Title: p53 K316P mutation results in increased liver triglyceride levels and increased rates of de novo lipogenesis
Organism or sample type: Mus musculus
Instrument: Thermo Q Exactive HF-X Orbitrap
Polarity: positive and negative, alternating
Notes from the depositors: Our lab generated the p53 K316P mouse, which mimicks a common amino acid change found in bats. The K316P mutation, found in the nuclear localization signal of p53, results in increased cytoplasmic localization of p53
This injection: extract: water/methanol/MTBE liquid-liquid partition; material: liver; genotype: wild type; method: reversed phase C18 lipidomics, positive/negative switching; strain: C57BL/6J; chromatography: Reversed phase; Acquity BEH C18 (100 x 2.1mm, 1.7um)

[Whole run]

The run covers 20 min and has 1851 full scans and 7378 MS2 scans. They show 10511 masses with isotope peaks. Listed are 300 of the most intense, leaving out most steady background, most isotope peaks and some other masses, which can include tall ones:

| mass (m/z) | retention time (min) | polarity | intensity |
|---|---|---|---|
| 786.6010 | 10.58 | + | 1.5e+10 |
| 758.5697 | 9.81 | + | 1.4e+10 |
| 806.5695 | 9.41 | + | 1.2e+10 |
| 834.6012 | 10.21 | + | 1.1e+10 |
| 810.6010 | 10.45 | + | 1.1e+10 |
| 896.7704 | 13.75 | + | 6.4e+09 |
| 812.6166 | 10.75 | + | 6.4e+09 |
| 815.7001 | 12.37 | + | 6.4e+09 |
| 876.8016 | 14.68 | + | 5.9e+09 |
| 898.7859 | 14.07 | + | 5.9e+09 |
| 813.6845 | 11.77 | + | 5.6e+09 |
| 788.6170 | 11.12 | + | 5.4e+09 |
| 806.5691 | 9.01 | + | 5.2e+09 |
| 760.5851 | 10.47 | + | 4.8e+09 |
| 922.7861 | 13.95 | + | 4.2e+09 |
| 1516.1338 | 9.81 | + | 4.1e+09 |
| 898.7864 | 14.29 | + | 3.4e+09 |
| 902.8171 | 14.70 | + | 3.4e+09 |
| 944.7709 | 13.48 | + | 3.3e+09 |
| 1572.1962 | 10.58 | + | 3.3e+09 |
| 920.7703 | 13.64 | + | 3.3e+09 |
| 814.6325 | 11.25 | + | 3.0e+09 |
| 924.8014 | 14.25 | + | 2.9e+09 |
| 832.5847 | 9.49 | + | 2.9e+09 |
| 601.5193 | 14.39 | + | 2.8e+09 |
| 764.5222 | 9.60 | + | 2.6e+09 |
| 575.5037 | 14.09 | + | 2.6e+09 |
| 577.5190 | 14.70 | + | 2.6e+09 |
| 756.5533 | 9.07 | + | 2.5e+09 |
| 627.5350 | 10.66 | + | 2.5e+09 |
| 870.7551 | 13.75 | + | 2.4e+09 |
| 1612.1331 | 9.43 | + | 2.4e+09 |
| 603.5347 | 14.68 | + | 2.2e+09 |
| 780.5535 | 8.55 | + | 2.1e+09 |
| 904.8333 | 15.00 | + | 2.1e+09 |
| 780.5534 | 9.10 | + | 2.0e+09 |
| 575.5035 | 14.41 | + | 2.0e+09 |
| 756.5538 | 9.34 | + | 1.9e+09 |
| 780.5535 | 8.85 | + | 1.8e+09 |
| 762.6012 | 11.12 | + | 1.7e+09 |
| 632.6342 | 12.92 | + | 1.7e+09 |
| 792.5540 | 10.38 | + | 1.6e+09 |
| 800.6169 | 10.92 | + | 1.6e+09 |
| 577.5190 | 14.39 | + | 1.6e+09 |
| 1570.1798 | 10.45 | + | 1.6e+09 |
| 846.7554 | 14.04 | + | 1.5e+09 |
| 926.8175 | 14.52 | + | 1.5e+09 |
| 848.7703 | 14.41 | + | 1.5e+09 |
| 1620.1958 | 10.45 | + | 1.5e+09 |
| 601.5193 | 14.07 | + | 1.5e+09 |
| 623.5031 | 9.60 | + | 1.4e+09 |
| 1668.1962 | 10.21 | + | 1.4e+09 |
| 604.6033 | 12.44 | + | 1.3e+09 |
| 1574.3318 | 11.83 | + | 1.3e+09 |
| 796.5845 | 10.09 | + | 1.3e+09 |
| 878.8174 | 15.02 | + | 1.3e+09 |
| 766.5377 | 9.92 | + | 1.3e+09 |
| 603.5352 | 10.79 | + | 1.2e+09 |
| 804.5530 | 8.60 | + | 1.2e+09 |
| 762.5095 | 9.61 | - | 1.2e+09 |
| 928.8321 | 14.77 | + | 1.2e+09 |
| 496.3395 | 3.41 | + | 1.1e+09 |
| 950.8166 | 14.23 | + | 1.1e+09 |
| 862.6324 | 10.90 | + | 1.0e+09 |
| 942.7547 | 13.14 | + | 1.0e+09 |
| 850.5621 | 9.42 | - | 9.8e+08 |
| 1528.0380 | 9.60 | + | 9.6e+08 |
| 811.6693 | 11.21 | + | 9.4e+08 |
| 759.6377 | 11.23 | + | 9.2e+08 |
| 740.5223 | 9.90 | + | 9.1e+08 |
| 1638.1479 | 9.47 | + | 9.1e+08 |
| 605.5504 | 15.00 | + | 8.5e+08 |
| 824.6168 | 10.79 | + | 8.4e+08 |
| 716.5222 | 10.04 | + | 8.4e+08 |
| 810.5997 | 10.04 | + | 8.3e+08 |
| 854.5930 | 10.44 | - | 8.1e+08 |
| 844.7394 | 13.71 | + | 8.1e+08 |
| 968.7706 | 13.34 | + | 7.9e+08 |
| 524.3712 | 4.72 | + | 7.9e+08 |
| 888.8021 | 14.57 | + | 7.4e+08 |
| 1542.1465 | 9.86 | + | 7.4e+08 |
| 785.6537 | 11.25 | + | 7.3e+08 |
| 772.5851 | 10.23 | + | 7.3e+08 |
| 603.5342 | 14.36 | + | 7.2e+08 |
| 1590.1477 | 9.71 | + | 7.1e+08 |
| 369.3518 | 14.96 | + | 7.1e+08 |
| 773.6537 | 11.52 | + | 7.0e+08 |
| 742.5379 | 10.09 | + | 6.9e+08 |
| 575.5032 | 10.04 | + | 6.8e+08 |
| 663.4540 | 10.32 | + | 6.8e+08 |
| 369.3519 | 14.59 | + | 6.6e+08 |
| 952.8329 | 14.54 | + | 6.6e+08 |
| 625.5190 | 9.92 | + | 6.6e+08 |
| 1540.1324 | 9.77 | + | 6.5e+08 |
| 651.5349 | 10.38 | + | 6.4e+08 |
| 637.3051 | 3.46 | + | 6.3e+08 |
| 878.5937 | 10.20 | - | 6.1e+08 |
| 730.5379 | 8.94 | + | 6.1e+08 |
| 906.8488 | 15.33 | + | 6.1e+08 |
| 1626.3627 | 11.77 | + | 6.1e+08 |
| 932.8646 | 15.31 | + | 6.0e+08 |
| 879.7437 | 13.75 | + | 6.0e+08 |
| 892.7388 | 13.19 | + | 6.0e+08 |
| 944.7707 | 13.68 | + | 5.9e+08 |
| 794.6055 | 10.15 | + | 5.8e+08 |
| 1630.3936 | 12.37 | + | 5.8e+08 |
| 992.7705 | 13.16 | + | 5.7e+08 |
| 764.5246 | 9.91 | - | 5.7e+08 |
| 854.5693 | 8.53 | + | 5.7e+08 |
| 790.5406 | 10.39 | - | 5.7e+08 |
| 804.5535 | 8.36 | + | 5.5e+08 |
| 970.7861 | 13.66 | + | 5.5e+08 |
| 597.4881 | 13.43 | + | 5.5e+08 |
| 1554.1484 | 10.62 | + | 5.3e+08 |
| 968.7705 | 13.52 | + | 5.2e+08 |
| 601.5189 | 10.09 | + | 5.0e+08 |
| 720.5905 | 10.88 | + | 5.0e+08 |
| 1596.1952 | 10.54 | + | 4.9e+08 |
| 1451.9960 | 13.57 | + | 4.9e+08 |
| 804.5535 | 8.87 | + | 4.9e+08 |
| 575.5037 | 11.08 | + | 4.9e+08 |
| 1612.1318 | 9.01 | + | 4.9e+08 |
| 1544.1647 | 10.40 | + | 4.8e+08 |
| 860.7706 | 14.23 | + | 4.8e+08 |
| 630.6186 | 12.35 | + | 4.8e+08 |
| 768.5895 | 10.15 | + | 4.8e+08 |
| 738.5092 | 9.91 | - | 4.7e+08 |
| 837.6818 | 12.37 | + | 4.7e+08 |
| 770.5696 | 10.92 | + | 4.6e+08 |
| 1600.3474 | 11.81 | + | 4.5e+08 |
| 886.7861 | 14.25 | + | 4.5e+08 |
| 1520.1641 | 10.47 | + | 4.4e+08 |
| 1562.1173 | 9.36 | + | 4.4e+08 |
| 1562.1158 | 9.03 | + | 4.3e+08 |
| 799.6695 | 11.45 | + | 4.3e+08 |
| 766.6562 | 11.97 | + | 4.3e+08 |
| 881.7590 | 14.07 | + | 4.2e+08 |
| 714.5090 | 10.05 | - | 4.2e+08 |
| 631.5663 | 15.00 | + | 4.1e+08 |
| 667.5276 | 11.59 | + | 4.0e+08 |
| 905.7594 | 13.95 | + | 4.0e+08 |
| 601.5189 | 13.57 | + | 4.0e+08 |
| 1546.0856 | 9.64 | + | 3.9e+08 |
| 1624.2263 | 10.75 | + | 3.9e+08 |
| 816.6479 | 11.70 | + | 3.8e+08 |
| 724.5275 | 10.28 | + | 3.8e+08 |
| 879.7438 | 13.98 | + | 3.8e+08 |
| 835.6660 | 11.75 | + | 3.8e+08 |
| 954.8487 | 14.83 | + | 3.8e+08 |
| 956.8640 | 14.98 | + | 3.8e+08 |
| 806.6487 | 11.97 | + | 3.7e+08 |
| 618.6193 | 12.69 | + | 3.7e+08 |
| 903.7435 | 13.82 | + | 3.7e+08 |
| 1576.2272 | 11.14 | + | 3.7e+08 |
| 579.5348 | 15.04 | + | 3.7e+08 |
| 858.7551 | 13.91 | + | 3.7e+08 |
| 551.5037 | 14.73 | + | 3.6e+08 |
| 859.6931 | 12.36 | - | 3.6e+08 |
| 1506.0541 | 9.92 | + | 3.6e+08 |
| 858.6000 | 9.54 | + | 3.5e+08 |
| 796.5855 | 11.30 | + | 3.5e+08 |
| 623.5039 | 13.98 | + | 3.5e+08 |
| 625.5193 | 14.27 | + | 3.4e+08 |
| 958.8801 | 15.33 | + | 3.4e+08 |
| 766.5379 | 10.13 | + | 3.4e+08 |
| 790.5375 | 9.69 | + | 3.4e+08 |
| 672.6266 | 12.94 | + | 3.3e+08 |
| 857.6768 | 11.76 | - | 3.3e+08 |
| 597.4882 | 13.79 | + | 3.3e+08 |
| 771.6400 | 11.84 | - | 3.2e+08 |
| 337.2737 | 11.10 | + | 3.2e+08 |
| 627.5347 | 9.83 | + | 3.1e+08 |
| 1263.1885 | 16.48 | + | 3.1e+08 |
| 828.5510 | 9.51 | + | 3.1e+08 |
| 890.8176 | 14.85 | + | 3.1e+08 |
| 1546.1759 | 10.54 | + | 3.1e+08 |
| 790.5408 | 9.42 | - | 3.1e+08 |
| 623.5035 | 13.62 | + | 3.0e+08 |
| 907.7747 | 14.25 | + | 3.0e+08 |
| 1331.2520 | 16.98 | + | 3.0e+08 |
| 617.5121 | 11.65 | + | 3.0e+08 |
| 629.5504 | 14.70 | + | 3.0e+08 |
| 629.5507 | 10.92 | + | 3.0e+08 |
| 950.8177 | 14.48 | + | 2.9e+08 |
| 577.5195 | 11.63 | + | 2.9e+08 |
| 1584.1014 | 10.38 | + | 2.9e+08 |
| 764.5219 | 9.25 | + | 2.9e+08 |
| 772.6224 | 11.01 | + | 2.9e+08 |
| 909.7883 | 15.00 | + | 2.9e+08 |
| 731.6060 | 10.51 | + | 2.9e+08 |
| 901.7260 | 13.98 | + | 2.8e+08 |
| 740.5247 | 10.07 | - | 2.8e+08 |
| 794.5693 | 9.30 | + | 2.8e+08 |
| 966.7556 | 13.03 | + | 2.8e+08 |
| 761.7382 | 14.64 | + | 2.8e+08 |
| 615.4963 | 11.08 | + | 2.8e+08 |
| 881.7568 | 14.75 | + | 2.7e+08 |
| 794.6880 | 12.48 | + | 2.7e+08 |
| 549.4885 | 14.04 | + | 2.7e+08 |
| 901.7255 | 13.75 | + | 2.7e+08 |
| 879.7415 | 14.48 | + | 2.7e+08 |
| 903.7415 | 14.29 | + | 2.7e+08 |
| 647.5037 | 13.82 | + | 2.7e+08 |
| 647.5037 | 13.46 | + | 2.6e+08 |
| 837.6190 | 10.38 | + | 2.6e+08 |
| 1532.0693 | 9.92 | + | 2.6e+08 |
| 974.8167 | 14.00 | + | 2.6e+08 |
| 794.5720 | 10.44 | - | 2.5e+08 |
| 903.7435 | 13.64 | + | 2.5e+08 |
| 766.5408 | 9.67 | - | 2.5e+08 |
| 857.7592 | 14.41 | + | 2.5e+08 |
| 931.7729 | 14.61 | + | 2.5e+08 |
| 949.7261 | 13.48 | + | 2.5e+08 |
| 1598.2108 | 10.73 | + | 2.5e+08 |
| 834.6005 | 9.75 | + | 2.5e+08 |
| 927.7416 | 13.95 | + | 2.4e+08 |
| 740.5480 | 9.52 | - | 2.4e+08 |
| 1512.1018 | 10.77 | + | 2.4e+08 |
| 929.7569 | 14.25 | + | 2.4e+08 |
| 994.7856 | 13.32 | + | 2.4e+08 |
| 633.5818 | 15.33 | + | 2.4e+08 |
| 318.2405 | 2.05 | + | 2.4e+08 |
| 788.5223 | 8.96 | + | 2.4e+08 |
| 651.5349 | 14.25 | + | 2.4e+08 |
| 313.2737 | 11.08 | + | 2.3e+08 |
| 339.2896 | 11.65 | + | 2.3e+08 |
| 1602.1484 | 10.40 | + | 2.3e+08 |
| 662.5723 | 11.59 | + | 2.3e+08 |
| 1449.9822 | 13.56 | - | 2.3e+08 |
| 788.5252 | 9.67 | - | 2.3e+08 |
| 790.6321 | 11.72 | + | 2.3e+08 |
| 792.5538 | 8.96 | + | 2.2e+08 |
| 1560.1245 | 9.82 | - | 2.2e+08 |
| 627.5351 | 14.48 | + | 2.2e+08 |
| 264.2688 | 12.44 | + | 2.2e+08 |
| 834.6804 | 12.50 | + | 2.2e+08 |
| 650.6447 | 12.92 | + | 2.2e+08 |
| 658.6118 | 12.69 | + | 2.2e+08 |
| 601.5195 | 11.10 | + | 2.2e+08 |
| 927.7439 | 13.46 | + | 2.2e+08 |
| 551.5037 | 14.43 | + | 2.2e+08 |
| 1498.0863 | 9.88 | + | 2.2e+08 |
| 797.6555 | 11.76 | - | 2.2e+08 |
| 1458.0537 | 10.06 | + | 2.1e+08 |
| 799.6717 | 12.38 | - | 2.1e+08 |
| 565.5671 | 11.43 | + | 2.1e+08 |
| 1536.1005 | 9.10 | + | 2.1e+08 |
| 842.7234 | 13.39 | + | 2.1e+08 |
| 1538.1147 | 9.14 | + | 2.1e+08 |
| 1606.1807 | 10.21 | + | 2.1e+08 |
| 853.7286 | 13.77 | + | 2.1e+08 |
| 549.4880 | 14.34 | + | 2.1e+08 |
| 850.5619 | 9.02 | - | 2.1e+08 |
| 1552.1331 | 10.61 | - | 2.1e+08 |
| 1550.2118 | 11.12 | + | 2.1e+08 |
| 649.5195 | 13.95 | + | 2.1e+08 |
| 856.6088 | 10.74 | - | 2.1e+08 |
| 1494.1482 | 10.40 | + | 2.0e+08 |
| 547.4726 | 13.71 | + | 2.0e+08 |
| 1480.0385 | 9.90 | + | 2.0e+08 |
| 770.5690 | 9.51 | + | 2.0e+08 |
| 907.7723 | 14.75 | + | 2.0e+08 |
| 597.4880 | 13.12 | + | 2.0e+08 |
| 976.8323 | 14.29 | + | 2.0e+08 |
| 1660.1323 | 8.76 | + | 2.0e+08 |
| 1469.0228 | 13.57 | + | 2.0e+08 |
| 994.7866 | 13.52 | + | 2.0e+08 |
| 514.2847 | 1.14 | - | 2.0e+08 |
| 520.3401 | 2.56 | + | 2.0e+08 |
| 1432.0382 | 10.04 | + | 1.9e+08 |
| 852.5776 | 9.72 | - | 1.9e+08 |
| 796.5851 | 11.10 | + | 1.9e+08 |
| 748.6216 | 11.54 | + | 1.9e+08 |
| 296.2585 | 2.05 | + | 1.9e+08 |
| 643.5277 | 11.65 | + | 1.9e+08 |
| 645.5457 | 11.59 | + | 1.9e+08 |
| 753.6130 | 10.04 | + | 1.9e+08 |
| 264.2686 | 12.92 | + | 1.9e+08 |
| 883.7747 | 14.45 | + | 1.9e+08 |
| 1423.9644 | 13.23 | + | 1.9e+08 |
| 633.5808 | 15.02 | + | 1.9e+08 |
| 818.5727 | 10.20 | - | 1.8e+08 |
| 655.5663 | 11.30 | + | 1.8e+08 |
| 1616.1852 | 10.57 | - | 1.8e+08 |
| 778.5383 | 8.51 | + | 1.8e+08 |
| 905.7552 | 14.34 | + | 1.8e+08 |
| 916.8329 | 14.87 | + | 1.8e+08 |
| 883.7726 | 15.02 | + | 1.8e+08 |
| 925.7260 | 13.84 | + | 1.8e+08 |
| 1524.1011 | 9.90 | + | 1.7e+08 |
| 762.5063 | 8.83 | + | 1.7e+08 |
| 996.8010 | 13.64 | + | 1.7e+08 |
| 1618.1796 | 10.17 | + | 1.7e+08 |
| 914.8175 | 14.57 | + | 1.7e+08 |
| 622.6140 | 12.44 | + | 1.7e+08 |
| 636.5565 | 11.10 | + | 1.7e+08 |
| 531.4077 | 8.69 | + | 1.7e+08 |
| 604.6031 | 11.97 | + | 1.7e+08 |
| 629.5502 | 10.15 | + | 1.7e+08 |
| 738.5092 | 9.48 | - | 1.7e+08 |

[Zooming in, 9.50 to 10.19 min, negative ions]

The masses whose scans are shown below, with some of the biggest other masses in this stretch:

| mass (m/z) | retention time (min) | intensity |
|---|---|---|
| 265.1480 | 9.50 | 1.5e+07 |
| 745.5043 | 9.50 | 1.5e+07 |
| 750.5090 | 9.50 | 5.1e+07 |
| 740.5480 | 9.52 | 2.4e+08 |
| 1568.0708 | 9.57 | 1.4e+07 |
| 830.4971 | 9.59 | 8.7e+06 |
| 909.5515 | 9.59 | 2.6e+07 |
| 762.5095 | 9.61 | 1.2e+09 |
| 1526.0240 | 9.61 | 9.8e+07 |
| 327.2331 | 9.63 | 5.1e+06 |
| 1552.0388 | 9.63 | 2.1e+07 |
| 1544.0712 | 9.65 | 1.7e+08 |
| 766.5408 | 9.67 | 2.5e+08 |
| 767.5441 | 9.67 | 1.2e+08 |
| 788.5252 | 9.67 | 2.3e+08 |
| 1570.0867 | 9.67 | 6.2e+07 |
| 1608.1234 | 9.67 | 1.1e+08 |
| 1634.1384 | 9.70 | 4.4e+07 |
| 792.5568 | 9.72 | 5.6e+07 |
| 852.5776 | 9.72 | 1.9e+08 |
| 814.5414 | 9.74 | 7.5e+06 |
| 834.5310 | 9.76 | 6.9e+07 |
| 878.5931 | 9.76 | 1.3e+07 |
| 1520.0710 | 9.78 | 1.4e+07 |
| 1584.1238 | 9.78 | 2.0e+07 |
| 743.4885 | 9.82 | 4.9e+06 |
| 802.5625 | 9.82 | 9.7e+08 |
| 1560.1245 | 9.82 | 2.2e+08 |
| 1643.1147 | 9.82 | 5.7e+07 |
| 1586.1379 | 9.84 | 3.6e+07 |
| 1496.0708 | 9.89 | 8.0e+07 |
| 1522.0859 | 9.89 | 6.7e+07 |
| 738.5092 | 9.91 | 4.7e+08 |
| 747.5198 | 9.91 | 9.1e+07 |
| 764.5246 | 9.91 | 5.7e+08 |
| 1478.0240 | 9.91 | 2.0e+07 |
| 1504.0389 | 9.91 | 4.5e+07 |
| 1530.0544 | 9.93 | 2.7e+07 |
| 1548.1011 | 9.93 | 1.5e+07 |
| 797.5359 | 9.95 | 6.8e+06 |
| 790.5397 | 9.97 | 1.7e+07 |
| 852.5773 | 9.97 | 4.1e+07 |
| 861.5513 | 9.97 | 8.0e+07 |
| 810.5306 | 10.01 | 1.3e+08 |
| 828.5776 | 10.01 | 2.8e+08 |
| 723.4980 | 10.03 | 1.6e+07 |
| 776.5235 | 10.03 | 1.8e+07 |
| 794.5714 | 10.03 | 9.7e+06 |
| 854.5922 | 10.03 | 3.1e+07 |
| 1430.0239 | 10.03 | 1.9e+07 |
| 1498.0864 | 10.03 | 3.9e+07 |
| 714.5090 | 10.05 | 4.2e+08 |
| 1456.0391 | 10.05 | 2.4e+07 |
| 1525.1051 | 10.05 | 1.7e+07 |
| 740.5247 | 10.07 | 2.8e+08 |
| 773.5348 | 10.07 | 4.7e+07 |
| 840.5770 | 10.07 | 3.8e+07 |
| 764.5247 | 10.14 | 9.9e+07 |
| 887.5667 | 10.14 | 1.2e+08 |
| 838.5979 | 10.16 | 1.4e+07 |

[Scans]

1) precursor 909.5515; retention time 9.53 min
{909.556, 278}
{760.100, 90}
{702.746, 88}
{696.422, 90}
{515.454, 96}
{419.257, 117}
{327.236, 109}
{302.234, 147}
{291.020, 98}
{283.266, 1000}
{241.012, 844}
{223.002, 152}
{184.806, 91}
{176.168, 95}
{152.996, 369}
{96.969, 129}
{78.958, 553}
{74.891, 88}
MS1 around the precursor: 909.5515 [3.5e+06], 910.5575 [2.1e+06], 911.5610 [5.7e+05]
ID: [M-H]- of PI 18:0_22:6, C49H83O13P (rule-based lipid annotation).
Annotated peaks: 152.996 C3H6O5P-; 223.002 C6H8O7P-; 241.012 C6H10O8P-; 283.266 C18H35O2-; 419.257 C21H40O6P-; 909.556 C49H82O13P- precursor

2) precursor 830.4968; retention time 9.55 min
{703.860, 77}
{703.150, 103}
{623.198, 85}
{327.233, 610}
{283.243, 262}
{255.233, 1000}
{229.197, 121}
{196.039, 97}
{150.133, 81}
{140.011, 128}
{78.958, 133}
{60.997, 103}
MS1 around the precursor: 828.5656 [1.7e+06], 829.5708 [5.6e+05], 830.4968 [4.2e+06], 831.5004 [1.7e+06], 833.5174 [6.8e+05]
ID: Lipid PE 38:6 (C43H74NO8P, [M-H+HCOONa]-); chains and positions are not fixed. This ion alone may not settle the call.
Annotated peaks: 140.011 C6H4O4-•; 229.197 C17H25-; 255.233 C16H31O2-

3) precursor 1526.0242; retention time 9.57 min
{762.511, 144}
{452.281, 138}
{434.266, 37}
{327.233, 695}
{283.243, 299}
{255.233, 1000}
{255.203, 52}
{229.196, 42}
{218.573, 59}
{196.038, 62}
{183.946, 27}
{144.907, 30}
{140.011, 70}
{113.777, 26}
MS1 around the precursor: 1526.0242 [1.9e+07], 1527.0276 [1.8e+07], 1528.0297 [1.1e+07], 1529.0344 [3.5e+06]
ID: Comes out with scan 2, and the two masses fit one molecule, C43H74NO8P, as [M-H+HCOONa]- there and [2M-H]- here. Lipid PE 38:6 (C43H74NO8P, [2M-H]-); chains and positions are not fixed. This ion alone may not settle the call.
Annotated peaks: 255.233 C16H31O2-

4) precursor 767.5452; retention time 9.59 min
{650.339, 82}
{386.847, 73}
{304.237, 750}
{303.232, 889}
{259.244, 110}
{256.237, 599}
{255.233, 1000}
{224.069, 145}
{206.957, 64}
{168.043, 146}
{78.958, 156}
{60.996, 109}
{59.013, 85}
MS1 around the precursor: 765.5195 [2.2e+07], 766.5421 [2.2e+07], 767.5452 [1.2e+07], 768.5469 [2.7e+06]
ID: Tentative composition C43H77NO8P-. What was isolated is the M+1 isotope of that ion.

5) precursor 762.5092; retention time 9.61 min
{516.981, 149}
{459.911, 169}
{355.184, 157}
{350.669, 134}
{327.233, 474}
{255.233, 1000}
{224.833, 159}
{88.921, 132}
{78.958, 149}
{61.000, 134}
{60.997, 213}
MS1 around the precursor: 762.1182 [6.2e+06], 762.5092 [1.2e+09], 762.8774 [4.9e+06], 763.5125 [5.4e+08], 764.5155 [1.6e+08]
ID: Comes out with scan 2, and the two masses fit one molecule, C43H74NO8P, as [M-H+HCOONa]- there and [M-H]- here. Probably PE 38:6, C43H74NO8P, as [M-H]-.
Annotated peaks: 255.233 C16H31O2-

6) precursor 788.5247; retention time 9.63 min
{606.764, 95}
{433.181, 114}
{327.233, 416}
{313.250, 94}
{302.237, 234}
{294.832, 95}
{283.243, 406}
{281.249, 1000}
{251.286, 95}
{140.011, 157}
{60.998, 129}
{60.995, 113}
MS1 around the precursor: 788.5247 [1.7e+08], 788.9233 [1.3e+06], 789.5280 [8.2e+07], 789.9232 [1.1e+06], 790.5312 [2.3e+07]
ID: [M-H]- of PE 18:1_22:6, C45H76NO8P (rule-based lipid annotation).
Annotated peaks: 281.249 C18H33O2-; 283.243 C21H31-; 327.233 C15H36O5P-

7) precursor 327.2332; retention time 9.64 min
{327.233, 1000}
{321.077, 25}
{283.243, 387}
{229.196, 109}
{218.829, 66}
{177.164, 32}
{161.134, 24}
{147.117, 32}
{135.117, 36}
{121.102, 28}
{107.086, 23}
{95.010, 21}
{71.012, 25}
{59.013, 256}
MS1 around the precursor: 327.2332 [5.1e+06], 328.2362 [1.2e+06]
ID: Composition C22H31O2-; not identified further. A better scan would help confirm this.

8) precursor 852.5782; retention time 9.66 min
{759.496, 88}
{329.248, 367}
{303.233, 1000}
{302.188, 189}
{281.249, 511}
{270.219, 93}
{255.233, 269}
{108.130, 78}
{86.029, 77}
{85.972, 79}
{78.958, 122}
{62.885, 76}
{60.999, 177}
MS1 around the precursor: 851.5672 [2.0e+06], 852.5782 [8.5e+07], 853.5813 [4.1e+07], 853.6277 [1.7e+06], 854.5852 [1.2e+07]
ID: C47H83NO10P-; most likely C46H82NO8P as [M+HCOO]-. No structure assigned.
Annotated peaks: 255.233 C16H31O2-; 281.249 C18H33O2-; 303.233 C20H31O2-; 329.248 C22H33O2-

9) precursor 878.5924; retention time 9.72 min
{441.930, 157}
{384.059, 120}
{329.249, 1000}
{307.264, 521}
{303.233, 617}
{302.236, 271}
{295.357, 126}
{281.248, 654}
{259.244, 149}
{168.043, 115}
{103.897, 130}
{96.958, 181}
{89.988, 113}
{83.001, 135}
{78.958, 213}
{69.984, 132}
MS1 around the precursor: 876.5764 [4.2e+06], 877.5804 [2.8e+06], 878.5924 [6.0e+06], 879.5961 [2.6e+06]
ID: C49H85NO10P-; most likely C48H84NO8P as [M+HCOO]-. No structure assigned.
Annotated peaks: 83.001 C3HNO2-•; 168.043 C4H11NO4P-; 259.244 C19H31-; 303.233 C20H31O2-; 307.264 C20H35O2-; 329.249 C22H33O2-

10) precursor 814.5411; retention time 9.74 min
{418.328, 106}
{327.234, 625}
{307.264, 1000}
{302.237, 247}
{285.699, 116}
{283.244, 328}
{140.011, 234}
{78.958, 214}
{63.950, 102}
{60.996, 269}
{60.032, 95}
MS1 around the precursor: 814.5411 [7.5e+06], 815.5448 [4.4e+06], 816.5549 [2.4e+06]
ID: C45H78NNaO8P-; most likely C45H80NO8P as [M+Na-2H]-. No structure assigned. This ion alone may not settle the call.
Annotated peaks: 283.244 C21H31-; 327.234 C22H31O2-

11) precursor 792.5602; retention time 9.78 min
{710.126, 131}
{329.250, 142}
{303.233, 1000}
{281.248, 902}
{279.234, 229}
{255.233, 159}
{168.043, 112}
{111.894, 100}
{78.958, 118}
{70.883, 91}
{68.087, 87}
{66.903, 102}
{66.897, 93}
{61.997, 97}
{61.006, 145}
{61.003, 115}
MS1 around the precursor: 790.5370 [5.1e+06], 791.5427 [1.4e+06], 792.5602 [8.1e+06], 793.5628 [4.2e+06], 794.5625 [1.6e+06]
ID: Elutes with scan 10, and the two masses fit one molecule, C45H80NO8P, as [M+Na-2H]- there and [M-H]- here. [M-H]- of C45H80NO8P; a weak lead is PE-NMe2(20:4(8Z,11Z,14Z,17Z)/18:1(11Z)), CCC=CCC=CCC=CCC=CCCCCCCC(=O)OCC(COP(=O)(O)OCCN(C)C)OC(=O)CCCCCCCCCC=CCCCCCC or something close to it. Likely class: Glycerophospholipids.
Chance of each structure for C45H80NO8P [M-H]-: PE-NMe2(20:4(8Z,11Z,14Z,17Z)/18:1(11Z)), CCC=CCC=CCC=CCC=CCCCCCCC(=O)OCC(COP(=O)(O)OCCN(C)C)OC(=O)CCCCCCCCCC=CCCCCCC, p=0.10; PE-NMe2(18:1(11Z)/20:4(8Z,11Z,14Z,17Z)), CCC=CCC=CCC=CCC=CCCCCCCC(=O)OC(COC(=O)CCCCCCCCCC=CCCCCCC)COP(=O)(O)OCCN(C)C, p=0.08; not listed, p=0.82
Annotated peaks: 168.043 C4H11NO4P-; 255.233 C16H31O2-; 279.234 C18H31O2-; 303.233 C20H31O2-; 329.250 C22H33O2-

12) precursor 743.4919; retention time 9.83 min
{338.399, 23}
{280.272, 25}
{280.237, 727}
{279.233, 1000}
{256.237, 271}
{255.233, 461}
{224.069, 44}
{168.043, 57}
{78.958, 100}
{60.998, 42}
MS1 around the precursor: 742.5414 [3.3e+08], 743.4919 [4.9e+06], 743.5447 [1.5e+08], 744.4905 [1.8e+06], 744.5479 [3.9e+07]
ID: Composition C40H72O10P-; not identified further.
Annotated peaks: 255.233 C16H31O2-; 279.233 C18H31O2-

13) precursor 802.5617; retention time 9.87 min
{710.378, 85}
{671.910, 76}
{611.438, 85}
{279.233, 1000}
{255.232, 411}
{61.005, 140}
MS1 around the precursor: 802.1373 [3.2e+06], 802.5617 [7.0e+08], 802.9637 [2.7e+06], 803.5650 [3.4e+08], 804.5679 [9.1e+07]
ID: Probably PC 34:2, C42H80NO8P, as [M+HCOO]-. A better scan would help confirm this.
Annotated peaks: 279.233 C18H31O2-

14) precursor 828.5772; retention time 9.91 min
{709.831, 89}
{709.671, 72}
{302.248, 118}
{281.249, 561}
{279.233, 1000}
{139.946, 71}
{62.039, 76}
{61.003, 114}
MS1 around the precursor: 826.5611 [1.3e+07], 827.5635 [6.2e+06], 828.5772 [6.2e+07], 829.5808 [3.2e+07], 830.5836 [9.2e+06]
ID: C45H83NO10P-; most likely C44H82NO8P as [M+HCOO]-. No structure assigned. Likely class: Glycerophospholipids.
Annotated peaks: 279.233 C18H31O2-; 281.249 C18H33O2-

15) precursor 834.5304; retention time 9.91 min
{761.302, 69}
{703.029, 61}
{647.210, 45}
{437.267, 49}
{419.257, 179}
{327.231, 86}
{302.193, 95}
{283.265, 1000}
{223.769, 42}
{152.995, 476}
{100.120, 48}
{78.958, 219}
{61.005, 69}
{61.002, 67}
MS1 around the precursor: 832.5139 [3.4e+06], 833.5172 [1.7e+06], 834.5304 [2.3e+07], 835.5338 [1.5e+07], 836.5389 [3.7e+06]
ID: Tentative composition C46H77NO10P-. This ion alone may not settle the call.
Annotated peaks: 283.265 C18H35O2-; 302.193 C22H24N-; 327.231 C15H36O5P-; 419.257 C21H40O6P-; 437.267 C21H42O7P-

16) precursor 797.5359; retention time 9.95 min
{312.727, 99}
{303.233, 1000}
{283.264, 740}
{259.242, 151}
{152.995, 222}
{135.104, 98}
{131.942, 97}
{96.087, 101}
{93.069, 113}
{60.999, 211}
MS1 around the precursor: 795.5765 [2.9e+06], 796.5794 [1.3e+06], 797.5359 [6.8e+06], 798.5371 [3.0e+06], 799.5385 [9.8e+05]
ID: Level 3: PG 18:0_20:4 | C44H79O10P | [M-H]-.
Annotated peaks: 135.104 C6H15O3-; 283.264 C18H35O2-; 303.233 C20H31O2-

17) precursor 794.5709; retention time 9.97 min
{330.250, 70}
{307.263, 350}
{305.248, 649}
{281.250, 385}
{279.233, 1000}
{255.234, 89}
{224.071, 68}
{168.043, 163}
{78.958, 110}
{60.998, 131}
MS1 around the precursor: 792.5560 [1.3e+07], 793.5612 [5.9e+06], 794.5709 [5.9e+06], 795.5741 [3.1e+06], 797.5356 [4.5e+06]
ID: Lipid PE 40:4 (C45H82NO8P, [M-H]-); chains and positions are not fixed.
Annotated peaks: 168.043 C8H8O4-•; 224.071 C7H15NO5P-; 255.234 C16H31O2-; 279.233 C18H31O2-; 281.250 C18H33O2-; 305.248 C20H33O2-

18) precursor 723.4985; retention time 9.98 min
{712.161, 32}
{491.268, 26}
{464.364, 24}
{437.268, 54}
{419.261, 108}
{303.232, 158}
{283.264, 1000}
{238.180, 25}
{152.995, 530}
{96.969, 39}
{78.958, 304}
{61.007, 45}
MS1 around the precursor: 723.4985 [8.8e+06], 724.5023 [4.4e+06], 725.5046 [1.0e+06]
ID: Fragments are those of a phosphatidic acid. Mass fits PA 18:0_20:4, C41H73O8P, as [M-H]-.
Annotated peaks: 283.264 C18H35O2-; 437.268 C21H42O7P-

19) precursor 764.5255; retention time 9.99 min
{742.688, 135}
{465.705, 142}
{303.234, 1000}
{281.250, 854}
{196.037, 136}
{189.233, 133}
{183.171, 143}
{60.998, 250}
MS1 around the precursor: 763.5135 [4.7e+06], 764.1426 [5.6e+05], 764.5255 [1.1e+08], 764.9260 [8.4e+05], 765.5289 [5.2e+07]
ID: Lipid: PE 18:1_20:4 (C43H76NO8P, [M-H]-).
Annotated peaks: 281.250 C18H33O2-; 303.234 C20H31O2-

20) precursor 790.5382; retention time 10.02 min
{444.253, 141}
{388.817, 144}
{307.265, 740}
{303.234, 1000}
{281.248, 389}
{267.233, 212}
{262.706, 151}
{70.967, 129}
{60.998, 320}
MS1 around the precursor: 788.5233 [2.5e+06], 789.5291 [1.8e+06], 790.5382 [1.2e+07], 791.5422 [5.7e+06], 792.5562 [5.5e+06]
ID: C45H77NO8P-; most likely C45H78NO8P as [M-H]-. No structure assigned.
Annotated peaks: 267.233 C17H31O2-; 303.234 C20H31O2-; 307.265 C20H35O2-; 444.253 C22H39NO6P-

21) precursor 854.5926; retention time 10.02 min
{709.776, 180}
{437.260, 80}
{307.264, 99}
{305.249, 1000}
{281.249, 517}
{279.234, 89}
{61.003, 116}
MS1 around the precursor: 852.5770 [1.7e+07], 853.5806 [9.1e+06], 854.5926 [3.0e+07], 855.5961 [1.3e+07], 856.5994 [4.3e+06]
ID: C47H85NO10P-; most likely C46H84NO8P as [M+HCOO]-. No structure assigned.
Annotated peaks: 279.234 C18H31O2-; 281.249 C18H33O2-; 305.249 C20H33O2-

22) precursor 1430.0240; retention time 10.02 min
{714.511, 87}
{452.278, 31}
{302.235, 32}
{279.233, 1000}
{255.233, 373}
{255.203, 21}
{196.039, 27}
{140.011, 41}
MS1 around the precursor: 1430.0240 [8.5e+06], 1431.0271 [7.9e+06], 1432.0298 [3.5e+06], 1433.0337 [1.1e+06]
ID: Lipid PE 34:2 (C39H74NO8P, [2M-H]-); chains and positions are not fixed. This ion alone may not settle the call.
Annotated peaks: 255.233 C16H31O2-; 279.233 C18H31O2-

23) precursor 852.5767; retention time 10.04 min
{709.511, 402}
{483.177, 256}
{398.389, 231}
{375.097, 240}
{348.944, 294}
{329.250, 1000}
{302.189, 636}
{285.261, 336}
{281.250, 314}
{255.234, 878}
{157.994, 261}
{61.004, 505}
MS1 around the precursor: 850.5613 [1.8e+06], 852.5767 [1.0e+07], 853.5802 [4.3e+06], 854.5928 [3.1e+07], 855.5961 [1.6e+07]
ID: Probably PC 38:5, C46H82NO8P, as [M+HCOO]-.
Annotated peaks: 255.234 C16H31O2-; 281.250 C18H33O2-; 285.261 C21H33-; 302.189 C19H26O3-•; 329.250 C22H33O2-; 709.511 C40H72NO7P-•

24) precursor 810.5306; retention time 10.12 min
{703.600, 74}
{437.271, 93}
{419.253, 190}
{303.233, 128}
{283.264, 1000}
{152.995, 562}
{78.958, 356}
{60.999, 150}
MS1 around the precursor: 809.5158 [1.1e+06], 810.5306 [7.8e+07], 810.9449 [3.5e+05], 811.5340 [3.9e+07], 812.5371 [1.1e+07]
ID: Composition C44H77NO10P-; not identified further.
Annotated peaks: 283.264 C18H35O2-; 303.233 C20H31O2-

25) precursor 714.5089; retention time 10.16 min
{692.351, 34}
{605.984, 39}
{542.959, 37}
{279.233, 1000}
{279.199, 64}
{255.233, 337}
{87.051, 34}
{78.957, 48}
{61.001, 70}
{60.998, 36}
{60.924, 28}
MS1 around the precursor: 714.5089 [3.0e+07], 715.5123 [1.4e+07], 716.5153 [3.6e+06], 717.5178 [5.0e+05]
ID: Elutes with scan 22, and the two masses fit one molecule, C39H74NO8P, as [2M-H]- there and [M-H]- here. That would make the ion C39H73NO8P-.
Annotated peaks: 255.233 C16H31O2-; 279.233 C18H31O2-

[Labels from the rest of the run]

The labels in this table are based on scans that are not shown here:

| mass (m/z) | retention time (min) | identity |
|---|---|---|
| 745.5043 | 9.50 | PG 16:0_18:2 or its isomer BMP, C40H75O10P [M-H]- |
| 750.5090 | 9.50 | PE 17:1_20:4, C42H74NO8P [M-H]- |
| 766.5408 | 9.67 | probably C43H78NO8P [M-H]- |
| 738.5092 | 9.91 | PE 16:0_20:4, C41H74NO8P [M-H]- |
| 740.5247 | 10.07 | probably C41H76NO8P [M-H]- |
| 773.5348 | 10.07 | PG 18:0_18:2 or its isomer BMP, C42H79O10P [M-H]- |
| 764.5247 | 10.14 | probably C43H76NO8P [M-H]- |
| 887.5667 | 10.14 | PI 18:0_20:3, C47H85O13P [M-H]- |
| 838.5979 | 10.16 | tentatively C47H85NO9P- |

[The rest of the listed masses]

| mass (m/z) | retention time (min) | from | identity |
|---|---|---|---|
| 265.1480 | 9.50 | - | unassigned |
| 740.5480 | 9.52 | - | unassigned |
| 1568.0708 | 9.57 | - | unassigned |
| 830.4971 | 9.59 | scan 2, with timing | probably [M-H+HCOONa]- of the molecule that gives 762.5095 (likely PE 38:6) |
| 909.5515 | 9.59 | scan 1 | PI 18:0_22:6, C49H83O13P [M-H]- |
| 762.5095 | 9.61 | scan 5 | likely PE 38:6, C43H74NO8P [M-H]- |
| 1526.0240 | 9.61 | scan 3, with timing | probably [2M-H]- of the molecule that gives 762.5095 (likely PE 38:6) |
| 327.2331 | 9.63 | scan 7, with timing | C22H31O2-, probably an in-source fragment of the molecule that gives 762.5095 (likely PE 38:6) |
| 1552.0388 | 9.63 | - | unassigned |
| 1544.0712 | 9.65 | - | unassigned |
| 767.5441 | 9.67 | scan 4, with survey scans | probably an isotope peak of 766.5408 |
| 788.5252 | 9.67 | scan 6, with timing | PE 18:1_22:6, C45H76NO8P [M-H]-, though it may just be [M+Na-2H]- of the molecule that gives 766.5408 (C43H78NO8P) |
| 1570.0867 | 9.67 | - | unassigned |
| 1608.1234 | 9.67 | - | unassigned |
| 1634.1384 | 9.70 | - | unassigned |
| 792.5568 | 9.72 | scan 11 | tentatively PE-NMe2(20:4(8Z,11Z,14Z,17Z)/18:1(11Z)) or an isomer, C45H80NO8P [M-H]- |
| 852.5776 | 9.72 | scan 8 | probably C46H82NO8P [M+HCOO]- |
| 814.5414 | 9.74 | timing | probably [M+Na-2H]- of the molecule that gives 792.5568 (tentatively PE-NMe2(20:4(8Z,11Z,14Z,17Z)/18:1(11Z)) or an isomer) |
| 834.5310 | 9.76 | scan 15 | tentatively C46H77NO10P- |
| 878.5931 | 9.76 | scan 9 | probably C48H84NO8P [M+HCOO]- |
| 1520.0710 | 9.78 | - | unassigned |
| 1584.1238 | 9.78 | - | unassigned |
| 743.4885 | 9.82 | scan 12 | C40H72O10P- |
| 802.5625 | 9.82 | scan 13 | likely PC 34:2, C42H80NO8P [M+HCOO]- |
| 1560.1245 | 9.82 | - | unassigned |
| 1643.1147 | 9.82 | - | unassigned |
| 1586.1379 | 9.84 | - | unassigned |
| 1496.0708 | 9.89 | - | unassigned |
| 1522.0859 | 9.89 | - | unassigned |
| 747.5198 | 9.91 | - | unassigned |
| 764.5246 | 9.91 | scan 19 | PE 18:1_20:4, C43H76NO8P [M-H]- |
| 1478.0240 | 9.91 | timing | probably [2M-H]- of the molecule that gives 738.5092 (PE 16:0_20:4) |
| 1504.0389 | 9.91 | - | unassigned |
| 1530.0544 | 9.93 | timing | probably [2M-H]- of the molecule that gives 764.5246 (PE 18:1_20:4) |
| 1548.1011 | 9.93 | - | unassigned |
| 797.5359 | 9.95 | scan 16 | PG 18:0_20:4 or its isomer BMP, C44H79O10P [M-H]- |
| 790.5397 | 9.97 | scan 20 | probably C45H78NO8P [M-H]- |
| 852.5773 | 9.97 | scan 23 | likely PC 38:5, C46H82NO8P [M+HCOO]- |
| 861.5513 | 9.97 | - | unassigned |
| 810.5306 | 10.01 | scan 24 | C44H77NO10P- |
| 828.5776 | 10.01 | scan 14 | probably C44H82NO8P [M+HCOO]- |
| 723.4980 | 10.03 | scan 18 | PA 18:0_20:4, C41H73O8P [M-H]- |
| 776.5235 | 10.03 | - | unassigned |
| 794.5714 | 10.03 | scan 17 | PE 40:4, C45H82NO8P [M-H]- |
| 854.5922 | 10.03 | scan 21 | probably C46H84NO8P [M+HCOO]- |
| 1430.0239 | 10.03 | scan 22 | likely PE 34:2, C39H74NO8P [2M-H]- |
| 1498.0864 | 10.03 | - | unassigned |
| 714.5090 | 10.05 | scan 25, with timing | probably [M-H]- of the molecule that gives 1430.0239 (likely PE 34:2) |
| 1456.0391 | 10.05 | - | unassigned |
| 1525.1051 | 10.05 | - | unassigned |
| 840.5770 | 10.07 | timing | probably [M+HCOO]- of the molecule that gives 794.5714 (PE 40:4) |

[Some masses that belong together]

- At 9.61 min, 4 masses probably come from one molecule, likely PE 38:6 (C43H74NO8P): 762.5095 [M-H]-, 830.4971 [M-H+HCOONa]-, 1526.0240 [2M-H]- and 327.2331 fragment.
- At 9.72 min, 2 masses probably come from one molecule, tentatively PE-NMe2(20:4(8Z,11Z,14Z,17Z)/18:1(11Z)) or an isomer (C45H80NO8P): 792.5568 [M-H]- and 814.5414 [M+Na-2H]-.
- At 9.91 min, 2 masses probably come from one molecule, PE 18:1_20:4 (C43H76NO8P): 764.5246 [M-H]- and 1530.0544 [2M-H]-.
- At 9.91 min, 2 masses probably come from one molecule, PE 16:0_20:4 (C41H74NO8P): 738.5092 [M-H]- and 1478.0240 [2M-H]-.
- At 10.03 min, 2 masses probably come from one molecule, PE 40:4 (C45H82NO8P): 794.5714 [M-H]- and 840.5770 [M+HCOO]-.
- At 10.03 min, 2 masses probably come from one molecule, likely PE 34:2 (C39H74NO8P): 1430.0239 [2M-H]- and 714.5090 [M-H]-.